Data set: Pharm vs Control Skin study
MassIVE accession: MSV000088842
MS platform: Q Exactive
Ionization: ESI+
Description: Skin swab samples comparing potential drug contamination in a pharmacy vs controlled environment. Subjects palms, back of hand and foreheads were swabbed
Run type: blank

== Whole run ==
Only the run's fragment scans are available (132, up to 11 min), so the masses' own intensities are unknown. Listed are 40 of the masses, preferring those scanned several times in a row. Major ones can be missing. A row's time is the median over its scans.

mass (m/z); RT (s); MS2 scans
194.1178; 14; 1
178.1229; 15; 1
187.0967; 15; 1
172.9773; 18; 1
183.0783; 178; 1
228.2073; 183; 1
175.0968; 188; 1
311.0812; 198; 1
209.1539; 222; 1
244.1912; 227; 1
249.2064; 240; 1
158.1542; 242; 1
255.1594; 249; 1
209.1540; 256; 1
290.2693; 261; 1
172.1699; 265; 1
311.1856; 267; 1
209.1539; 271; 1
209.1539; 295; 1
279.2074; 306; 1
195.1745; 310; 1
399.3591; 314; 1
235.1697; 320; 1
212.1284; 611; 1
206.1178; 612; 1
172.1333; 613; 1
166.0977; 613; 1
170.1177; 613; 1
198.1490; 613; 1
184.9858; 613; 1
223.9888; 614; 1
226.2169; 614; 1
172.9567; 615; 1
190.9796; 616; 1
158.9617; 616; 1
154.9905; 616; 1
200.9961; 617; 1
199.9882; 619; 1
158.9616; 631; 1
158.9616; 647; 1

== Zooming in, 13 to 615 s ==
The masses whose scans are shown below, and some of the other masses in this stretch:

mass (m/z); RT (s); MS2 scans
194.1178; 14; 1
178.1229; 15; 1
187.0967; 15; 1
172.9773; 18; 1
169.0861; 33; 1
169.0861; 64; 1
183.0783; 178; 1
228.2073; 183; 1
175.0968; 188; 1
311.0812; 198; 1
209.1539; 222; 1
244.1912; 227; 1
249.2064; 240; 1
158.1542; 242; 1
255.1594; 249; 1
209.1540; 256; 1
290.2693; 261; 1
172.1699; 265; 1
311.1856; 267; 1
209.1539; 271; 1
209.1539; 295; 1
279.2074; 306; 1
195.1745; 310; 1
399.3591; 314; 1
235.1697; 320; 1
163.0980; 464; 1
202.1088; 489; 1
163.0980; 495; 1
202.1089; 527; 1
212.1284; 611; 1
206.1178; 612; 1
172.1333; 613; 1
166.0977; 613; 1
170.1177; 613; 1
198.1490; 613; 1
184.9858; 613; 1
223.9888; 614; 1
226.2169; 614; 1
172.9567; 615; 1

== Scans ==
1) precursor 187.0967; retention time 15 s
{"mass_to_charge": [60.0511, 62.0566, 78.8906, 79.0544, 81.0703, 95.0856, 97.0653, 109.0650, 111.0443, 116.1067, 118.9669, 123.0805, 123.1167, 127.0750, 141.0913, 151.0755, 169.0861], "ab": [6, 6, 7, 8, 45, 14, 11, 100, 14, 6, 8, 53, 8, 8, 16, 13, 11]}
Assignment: Ion formula C9H15O4+; adduct and structure open.
Peak formulas, by exact mass:
- m/z 79.0544 C6H7+
- m/z 81.0703 C6H9+
- m/z 95.0856 C7H11+
- m/z 97.0653 C6H9O+
- m/z 109.0650 C7H9O+
- m/z 111.0443 C6H7O2+
- m/z 127.0750 C7H11O2+
- m/z 141.0913 C8H13O2+
- m/z 151.0755 C9H11O2+
- m/z 169.0861 C9H13O3+

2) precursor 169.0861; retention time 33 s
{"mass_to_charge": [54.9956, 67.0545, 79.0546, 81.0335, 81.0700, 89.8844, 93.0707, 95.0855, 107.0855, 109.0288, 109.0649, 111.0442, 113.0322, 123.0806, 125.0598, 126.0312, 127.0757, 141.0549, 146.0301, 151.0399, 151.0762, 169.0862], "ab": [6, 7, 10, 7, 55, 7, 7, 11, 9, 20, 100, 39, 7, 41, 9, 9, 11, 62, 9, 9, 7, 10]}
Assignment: Likely formula C9H12O3 ([M+H]+, ion C9H13O3+).
Peak formulas, by exact mass:
- m/z 67.0545 C5H7+
- m/z 79.0546 C6H7+
- m/z 81.0335 C5H5O+
- m/z 81.0700 C6H9+
- m/z 93.0707 C7H9+
- m/z 95.0855 C7H11+
- m/z 107.0855 C8H11+
- m/z 109.0288 C6H5O2+
- m/z 109.0649 C7H9O+
- m/z 111.0442 C6H7O2+
- m/z 125.0598 C7H9O2+
- m/z 127.0757 C7H11O2+
- m/z 141.0549 C7H9O3+
- m/z 151.0762 C9H11O2+
- m/z 169.0862 C9H13O3+ (precursor)
Structure candidates for C9H12O3 [M+H]+, most likely first:
- 3-methyl-2-(3-oxobutyl)-2H-furan-5-one, CC(=O)CCC1OC(=O)C=C1C (0.24)
- CC(=O)CCC1=C(C)COC1=O (in silico) (0.08)
- 3,5-dimethyl-5-(2-oxopropyl)furan-2-one, CC(=O)CC1(C)C=C(C)C(=O)O1 (0.05)
- 2-(3-oxobutyl)cyclopentane-1,3-dione, CC(=O)CCC1C(=O)CCC1=O (0.03)
- other (0.60)

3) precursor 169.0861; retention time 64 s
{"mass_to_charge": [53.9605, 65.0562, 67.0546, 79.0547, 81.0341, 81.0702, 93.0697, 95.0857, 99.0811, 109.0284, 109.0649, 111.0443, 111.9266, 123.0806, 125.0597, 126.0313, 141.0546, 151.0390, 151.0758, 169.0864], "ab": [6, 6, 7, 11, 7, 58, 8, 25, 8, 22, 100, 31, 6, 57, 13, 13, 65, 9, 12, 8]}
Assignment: Likely formula C9H12O3 ([M+H]+, ion C9H13O3+).
Peak formulas, by exact mass:
- m/z 67.0546 C5H7+
- m/z 79.0547 C6H7+
- m/z 81.0341 C5H5O+
- m/z 81.0702 C6H9+
- m/z 93.0697 C7H9+
- m/z 95.0857 C7H11+
- m/z 99.0811 C6H11O+
- m/z 109.0284 C6H5O2+
- m/z 109.0649 C7H9O+
- m/z 111.0443 C6H7O2+
- m/z 125.0597 C7H9O2+
- m/z 126.0313 C6H6O3+•
- m/z 141.0546 C7H9O3+
- m/z 151.0758 C9H11O2+
- m/z 169.0864 C9H13O3+ (precursor)
Structure candidates for C9H12O3 [M+H]+, most likely first:
- 3-methyl-2-(3-oxobutyl)-2H-furan-5-one, CC(=O)CCC1OC(=O)C=C1C (0.24)
- CC(=O)CCC1=C(C)COC1=O (in silico) (0.08)
- 3,5-dimethyl-5-(2-oxopropyl)furan-2-one, CC(=O)CC1(C)C=C(C)C(=O)O1 (0.05)
- 2-(3-oxobutyl)cyclopentane-1,3-dione, CC(=O)CCC1C(=O)CCC1=O (0.03)
- other (0.60)

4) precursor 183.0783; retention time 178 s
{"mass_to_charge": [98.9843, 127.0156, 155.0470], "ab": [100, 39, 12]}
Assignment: Best structure, with high confidence: Triethyl phosphate, CCOP(=O)(OCC)OCC (C6H15O4P, [M+H]+).
Peak formulas, by exact mass:
- m/z 98.9843 H4O4P+
- m/z 127.0156 C2H8O4P+
- m/z 155.0470 C4H12O4P+
Structure candidates for C6H15O4P [M+H]+, most likely first:
- Triethyl phosphate, CCOP(=O)(OCC)OCC (0.98)
- other (0.02)

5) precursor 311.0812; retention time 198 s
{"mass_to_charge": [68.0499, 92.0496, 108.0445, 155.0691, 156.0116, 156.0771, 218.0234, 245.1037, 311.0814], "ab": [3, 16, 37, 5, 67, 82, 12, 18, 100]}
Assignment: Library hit: Sulfadimethoxine; C12H14N4O4S; [M+H]+; n1c(NS(=O)(=O)c2ccc(N)cc2)cc(OC)nc1OC. Ambiguous: Sulfadoxine (COc1ncnc(NS(=O)(=O)c2ccc(N)cc2)c1OC) fits too. (Benzene and substituted derivatives).
Peak formulas, by exact mass:
- m/z 92.0496 C6H6N+
- m/z 108.0445 C6H6NO+
- m/z 156.0116 C6H6NO2S+
- m/z 156.0771 C6H10N3O2+
- m/z 218.0234 C6H8N3O4S+
- m/z 245.1037 C12H13N4O2+
- m/z 311.0814 C12H15N4O4S+ (precursor)

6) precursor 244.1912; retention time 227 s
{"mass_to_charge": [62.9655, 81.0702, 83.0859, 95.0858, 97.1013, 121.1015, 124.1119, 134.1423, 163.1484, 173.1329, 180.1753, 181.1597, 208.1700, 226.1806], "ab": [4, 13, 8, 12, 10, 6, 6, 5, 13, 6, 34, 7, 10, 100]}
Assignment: Likely formula C13H25NO3 ([M+H]+, ion C13H26NO3+).
Peak formulas, by exact mass:
- m/z 81.0702 C6H9+
- m/z 83.0859 C6H11+
- m/z 95.0858 C7H11+
- m/z 97.1013 C7H13+
- m/z 121.1015 C9H13+
- m/z 124.1119 C8H14N+
- m/z 163.1484 C12H19+
- m/z 173.1329 C13H17+
- m/z 180.1753 C12H22N+
- m/z 181.1597 C12H21O+
- m/z 208.1700 C13H22NO+
- m/z 226.1806 C13H24NO2+
Structure candidates for C13H25NO3 [M+H]+, most likely first:
- 13-amino-13-oxotridecanoic acid, NC(=O)CCCCCCCCCCCC(=O)O (in silico) (0.21)
- other (0.79)

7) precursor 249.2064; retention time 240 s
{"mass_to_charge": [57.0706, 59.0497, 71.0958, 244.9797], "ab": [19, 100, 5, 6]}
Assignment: Likely formula C13H28O4 ([M+H]+, ion C13H29O4+). Class: Organooxygen compounds.
Peak formulas, by exact mass:
- m/z 57.0706 C4H9+
- m/z 59.0497 C3H7O+
Structure candidates for C13H28O4 [M+H]+, most likely first:
- Tri(propylene glycol) butyl ether, CCCCOCC(C)OCC(C)OCC(C)O (0.25)
- Tripropylene glycol butyl ether, CCCCOC(CC)OC(C)COC(O)CC (0.08)
- 1-[1-(2-butoxypropoxy)propan-2-yloxy]propan-2-ol, CCCCOC(C)COCC(C)OCC(C)O (0.05)
- other (0.62)

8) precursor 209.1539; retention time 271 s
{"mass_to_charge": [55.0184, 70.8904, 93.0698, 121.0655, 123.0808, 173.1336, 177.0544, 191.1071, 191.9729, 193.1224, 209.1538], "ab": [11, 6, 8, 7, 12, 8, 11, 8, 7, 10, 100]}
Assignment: Ion formula C13H21O2+; adduct and structure open.
Peak formulas, by exact mass:
- m/z 55.0184 C3H3O+
- m/z 93.0698 C7H9+
- m/z 121.0655 C8H9O+
- m/z 173.1336 C13H17+
- m/z 193.1224 C12H17O2+
- m/z 209.1538 C13H21O2+ (precursor)

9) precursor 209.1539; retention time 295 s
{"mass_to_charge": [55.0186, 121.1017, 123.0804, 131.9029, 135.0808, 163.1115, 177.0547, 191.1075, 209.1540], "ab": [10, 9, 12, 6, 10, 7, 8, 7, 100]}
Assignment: Ion formula C13H21O2+; adduct and structure open.
Peak formulas, by exact mass:
- m/z 55.0186 C3H3O+
- m/z 121.1017 C9H13+
- m/z 135.0808 C9H11O+
- m/z 163.1115 C11H15O+
- m/z 209.1540 C13H21O2+ (precursor)
Structure candidates for C13H20O2 [M+H]+, most likely first:
- CC(C)C1CCC(C)C2(O)CC(=O)C=C12 (0.11)
- CC1(C)OC1CCC1=CCCC(C=O)C1 (0.06)
- propyl 2,4-bis(ethenyl)cyclopentane-1-carboxylate, C=CC1CC(C=C)C(C(=O)OCCC)C1 (0.06)
- other (0.77)

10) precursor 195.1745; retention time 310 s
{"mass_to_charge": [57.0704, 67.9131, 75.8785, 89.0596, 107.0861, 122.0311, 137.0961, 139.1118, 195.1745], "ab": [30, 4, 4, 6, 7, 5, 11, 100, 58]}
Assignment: Ion formula C13H23O+; adduct and structure open.
Peak formulas, by exact mass:
- m/z 57.0704 C4H9+
- m/z 107.0861 C8H11+
- m/z 137.0961 C9H13O+
- m/z 139.1118 C9H15O+
- m/z 195.1745 C13H23O+ (precursor)

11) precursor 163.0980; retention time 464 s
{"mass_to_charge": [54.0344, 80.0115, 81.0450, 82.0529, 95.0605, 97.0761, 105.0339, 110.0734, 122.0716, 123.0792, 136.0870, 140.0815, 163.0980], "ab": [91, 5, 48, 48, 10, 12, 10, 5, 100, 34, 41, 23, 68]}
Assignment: Ion formula C8H11N4+; adduct and structure open.
Peak formulas, by exact mass:
- m/z 54.0344 C3H4N+
- m/z 81.0450 C4H5N2+
- m/z 95.0605 C5H7N2+
- m/z 97.0761 C5H9N2+
- m/z 122.0716 C6H8N3+
- m/z 136.0870 C7H10N3+
- m/z 163.0980 C8H11N4+ (precursor)

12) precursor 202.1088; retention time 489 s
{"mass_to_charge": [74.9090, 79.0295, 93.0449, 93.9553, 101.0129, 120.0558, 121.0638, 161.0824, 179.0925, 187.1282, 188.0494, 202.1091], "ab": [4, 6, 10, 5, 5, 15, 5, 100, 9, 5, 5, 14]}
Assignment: Ion formula C10H12N5+; adduct and structure open.
Peak formulas, by exact mass:
- m/z 79.0295 C4H3N2+
- m/z 93.0449 C5H5N2+
- m/z 120.0558 C6H6N3+
- m/z 161.0824 C8H9N4+
- m/z 202.1091 C10H12N5+ (precursor)

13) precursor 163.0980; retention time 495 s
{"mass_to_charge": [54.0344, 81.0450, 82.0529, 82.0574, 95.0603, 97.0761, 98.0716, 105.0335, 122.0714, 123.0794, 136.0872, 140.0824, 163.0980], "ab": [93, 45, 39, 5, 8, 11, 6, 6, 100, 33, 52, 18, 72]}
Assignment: Ion formula C8H11N4+; adduct and structure open.
Peak formulas, by exact mass:
- m/z 54.0344 C3H4N+
- m/z 81.0450 C4H5N2+
- m/z 95.0603 C5H7N2+
- m/z 97.0761 C5H9N2+
- m/z 98.0716 C4H8N3+
- m/z 122.0714 C6H8N3+
- m/z 136.0872 C7H10N3+
- m/z 163.0980 C8H11N4+ (precursor)

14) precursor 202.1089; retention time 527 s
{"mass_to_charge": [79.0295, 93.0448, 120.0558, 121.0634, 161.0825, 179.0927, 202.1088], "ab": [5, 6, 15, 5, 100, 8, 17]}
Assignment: Ion formula C10H12N5+; adduct and structure open.
Peak formulas, by exact mass:
- m/z 79.0295 C4H3N2+
- m/z 93.0448 C5H5N2+
- m/z 120.0558 C6H6N3+
- m/z 161.0825 C8H9N4+
- m/z 202.1088 C10H12N5+ (precursor)

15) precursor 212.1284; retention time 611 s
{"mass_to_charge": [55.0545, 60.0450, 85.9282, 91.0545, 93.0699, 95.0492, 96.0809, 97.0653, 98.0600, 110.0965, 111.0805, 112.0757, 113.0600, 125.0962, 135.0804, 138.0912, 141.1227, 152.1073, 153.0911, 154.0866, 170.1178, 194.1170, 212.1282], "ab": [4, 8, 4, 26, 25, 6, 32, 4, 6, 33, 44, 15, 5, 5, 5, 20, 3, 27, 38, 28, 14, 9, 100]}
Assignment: Ion formula C11H18NO3+; adduct and structure open.
Peak formulas, by exact mass:
- m/z 55.0545 C4H7+
- m/z 60.0450 C2H6NO+
- m/z 91.0545 C7H7+
- m/z 93.0699 C7H9+
- m/z 95.0492 C6H7O+
- m/z 96.0809 C6H10N+
- m/z 97.0653 C6H9O+
- m/z 98.0600 C5H8NO+
- m/z 110.0965 C7H12N+
- m/z 111.0805 C7H11O+
- m/z 112.0757 C6H10NO+
- m/z 113.0600 C6H9O2+
- m/z 125.0962 C8H13O+
- m/z 135.0804 C9H11O+
- m/z 138.0912 C8H12NO+
- m/z 152.1073 C9H14NO+
- m/z 153.0911 C9H13O2+
- m/z 154.0866 C8H12NO2+
- m/z 170.1178 C9H16NO2+
- m/z 194.1170 C11H16NO2+
- m/z 212.1282 C11H18NO3+ (precursor)

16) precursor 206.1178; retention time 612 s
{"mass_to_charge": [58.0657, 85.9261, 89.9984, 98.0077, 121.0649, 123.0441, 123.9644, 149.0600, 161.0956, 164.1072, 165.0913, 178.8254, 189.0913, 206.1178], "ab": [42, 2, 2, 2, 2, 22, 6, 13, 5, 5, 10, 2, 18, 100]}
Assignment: Ion formula C12H16NO2+; adduct and structure open.
Peak formulas, by exact mass:
- m/z 58.0657 C3H8N+
- m/z 121.0649 C8H9O+
- m/z 123.0441 C7H7O2+
- m/z 149.0600 C9H9O2+
- m/z 161.0956 C11H13O+
- m/z 164.1072 C10H14NO+
- m/z 165.0913 C10H13O2+
- m/z 189.0913 C12H13O2+
- m/z 206.1178 C12H16NO2+ (precursor)

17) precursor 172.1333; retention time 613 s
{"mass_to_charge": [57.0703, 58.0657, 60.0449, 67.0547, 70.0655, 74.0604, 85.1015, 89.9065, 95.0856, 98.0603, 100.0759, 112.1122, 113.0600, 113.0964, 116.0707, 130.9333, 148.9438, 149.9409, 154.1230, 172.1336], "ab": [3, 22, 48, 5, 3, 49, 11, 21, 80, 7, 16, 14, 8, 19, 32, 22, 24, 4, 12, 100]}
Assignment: Ion formula C9H18NO2+; adduct and structure open.
Peak formulas, by exact mass:
- m/z 57.0703 C4H9+
- m/z 58.0657 C3H8N+
- m/z 60.0449 C2H6NO+
- m/z 67.0547 C5H7+
- m/z 70.0655 C4H8N+
- m/z 74.0604 C3H8NO+
- m/z 85.1015 C6H13+
- m/z 95.0856 C7H11+
- m/z 98.0603 C5H8NO+
- m/z 100.0759 C5H10NO+
- m/z 112.1122 C7H14N+
- m/z 113.0600 C6H9O2+
- m/z 113.0964 C7H13O+
- m/z 116.0707 C5H10NO2+
- m/z 154.1230 C9H16NO+
- m/z 172.1336 C9H18NO2+ (precursor)

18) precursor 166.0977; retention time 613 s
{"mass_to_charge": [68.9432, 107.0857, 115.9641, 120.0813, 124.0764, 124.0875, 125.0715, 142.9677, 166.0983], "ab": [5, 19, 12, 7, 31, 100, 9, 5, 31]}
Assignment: Likely formula C8H11N3O ([M+H]+, ion C8H12N3O+).
Peak formulas, by exact mass:
- m/z 124.0764 C7H10NO+
- m/z 124.0875 C6H10N3+
- m/z 125.0715 C6H9N2O+
- m/z 166.0983 C8H12N3O+ (precursor)
Structure candidates for C8H11N3O [M+H]+, most likely first:
- N-(4,6-dimethylpyrimidin-2-yl)acetamide, CC(=O)Nc1nc(C)cc(C)n1 (0.17)
- N-(2,5-dimethylpyrimidin-4-yl)acetamide, CC(=O)Nc1nc(C)ncc1C (in silico) (0.03)
- other (0.80)

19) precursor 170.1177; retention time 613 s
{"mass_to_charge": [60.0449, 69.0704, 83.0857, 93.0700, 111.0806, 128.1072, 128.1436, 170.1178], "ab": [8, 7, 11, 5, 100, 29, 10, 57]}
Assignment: Ion formula C9H16NO2+; adduct and structure open.
Peak formulas, by exact mass:
- m/z 60.0449 C2H6NO+
- m/z 69.0704 C5H9+
- m/z 83.0857 C6H11+
- m/z 93.0700 C7H9+
- m/z 111.0806 C7H11O+
- m/z 128.1072 C7H14NO+
- m/z 170.1178 C9H16NO2+ (precursor)

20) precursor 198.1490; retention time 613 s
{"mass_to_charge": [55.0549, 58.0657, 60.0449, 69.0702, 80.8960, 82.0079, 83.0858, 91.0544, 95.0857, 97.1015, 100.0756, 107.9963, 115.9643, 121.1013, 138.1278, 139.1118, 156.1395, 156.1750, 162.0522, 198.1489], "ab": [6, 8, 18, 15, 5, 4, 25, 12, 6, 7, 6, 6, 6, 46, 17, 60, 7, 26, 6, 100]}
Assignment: Ion formula C11H20NO2+; adduct and structure open.
Peak formulas, by exact mass:
- m/z 55.0549 C4H7+
- m/z 58.0657 C3H8N+
- m/z 60.0449 C2H6NO+
- m/z 69.0702 C5H9+
- m/z 83.0858 C6H11+
- m/z 91.0544 C7H7+
- m/z 95.0857 C7H11+
- m/z 97.1015 C7H13+
- m/z 100.0756 C5H10NO+
- m/z 121.1013 C9H13+
- m/z 138.1278 C9H16N+
- m/z 139.1118 C9H15O+
- m/z 156.1395 C9H18NO+
- m/z 198.1489 C11H20NO2+ (precursor)
Structure candidates for C11H19NO2 [M+H]+, most likely first:
- 1-acetyl-2,2,6,6-tetramethylpiperidin-4-one, CC(=O)N1C(C)(C)CC(=O)CC1(C)C (0.16)
- N-[2-(4-oxocyclohexyl)propan-2-yl]acetamide, CC(=O)NC(C)(C)C1CCC(=O)CC1 (0.04)
- other (0.80)

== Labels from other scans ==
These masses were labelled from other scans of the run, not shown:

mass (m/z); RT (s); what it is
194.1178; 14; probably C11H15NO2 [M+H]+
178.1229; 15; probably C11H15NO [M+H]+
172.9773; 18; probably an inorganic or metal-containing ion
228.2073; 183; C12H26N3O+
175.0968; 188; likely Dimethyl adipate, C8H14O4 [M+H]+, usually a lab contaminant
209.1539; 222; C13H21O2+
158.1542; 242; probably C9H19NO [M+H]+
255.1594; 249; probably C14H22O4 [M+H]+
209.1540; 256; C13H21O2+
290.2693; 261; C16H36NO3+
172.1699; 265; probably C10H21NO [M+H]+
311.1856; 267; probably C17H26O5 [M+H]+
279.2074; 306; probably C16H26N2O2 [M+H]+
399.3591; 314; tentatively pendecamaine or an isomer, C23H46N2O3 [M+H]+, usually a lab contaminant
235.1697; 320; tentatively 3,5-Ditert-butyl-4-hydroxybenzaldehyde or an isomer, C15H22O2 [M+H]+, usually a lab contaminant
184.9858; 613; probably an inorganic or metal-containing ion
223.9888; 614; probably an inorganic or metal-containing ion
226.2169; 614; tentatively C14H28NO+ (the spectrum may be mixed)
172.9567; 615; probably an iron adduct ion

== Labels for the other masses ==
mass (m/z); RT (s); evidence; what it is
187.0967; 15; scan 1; C9H15O4+
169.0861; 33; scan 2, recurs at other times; probably C9H12O3 [M+H]+ (perhaps background, or a peak's tail)
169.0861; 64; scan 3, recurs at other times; probably C9H12O3 [M+H]+ (perhaps background, or a peak's tail)
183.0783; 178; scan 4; Triethyl phosphate, C6H15O4P [M+H]+, usually a lab contaminant
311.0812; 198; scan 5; putatively Sulfadimethoxine or an isomer, C12H14N4O4S [M+H]+, often an added standard
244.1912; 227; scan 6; probably C13H25NO3 [M+H]+
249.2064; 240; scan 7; probably C13H28O4 [M+H]+
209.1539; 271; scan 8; C13H21O2+
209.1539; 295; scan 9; C13H21O2+
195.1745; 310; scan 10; C13H23O+
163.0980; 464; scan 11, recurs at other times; C8H11N4+ (perhaps background, or a peak's tail)
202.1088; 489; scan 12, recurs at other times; C10H12N5+ (perhaps background, or a peak's tail)
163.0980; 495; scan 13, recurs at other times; C8H11N4+ (perhaps background, or a peak's tail)
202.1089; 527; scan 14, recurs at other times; C10H12N5+ (perhaps background, or a peak's tail)
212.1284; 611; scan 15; C11H18NO3+
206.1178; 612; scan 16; C12H16NO2+
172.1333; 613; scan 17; C9H18NO2+
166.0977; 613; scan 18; probably C8H11N3O [M+H]+
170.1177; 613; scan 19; C9H16NO2+
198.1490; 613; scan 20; C11H20NO2+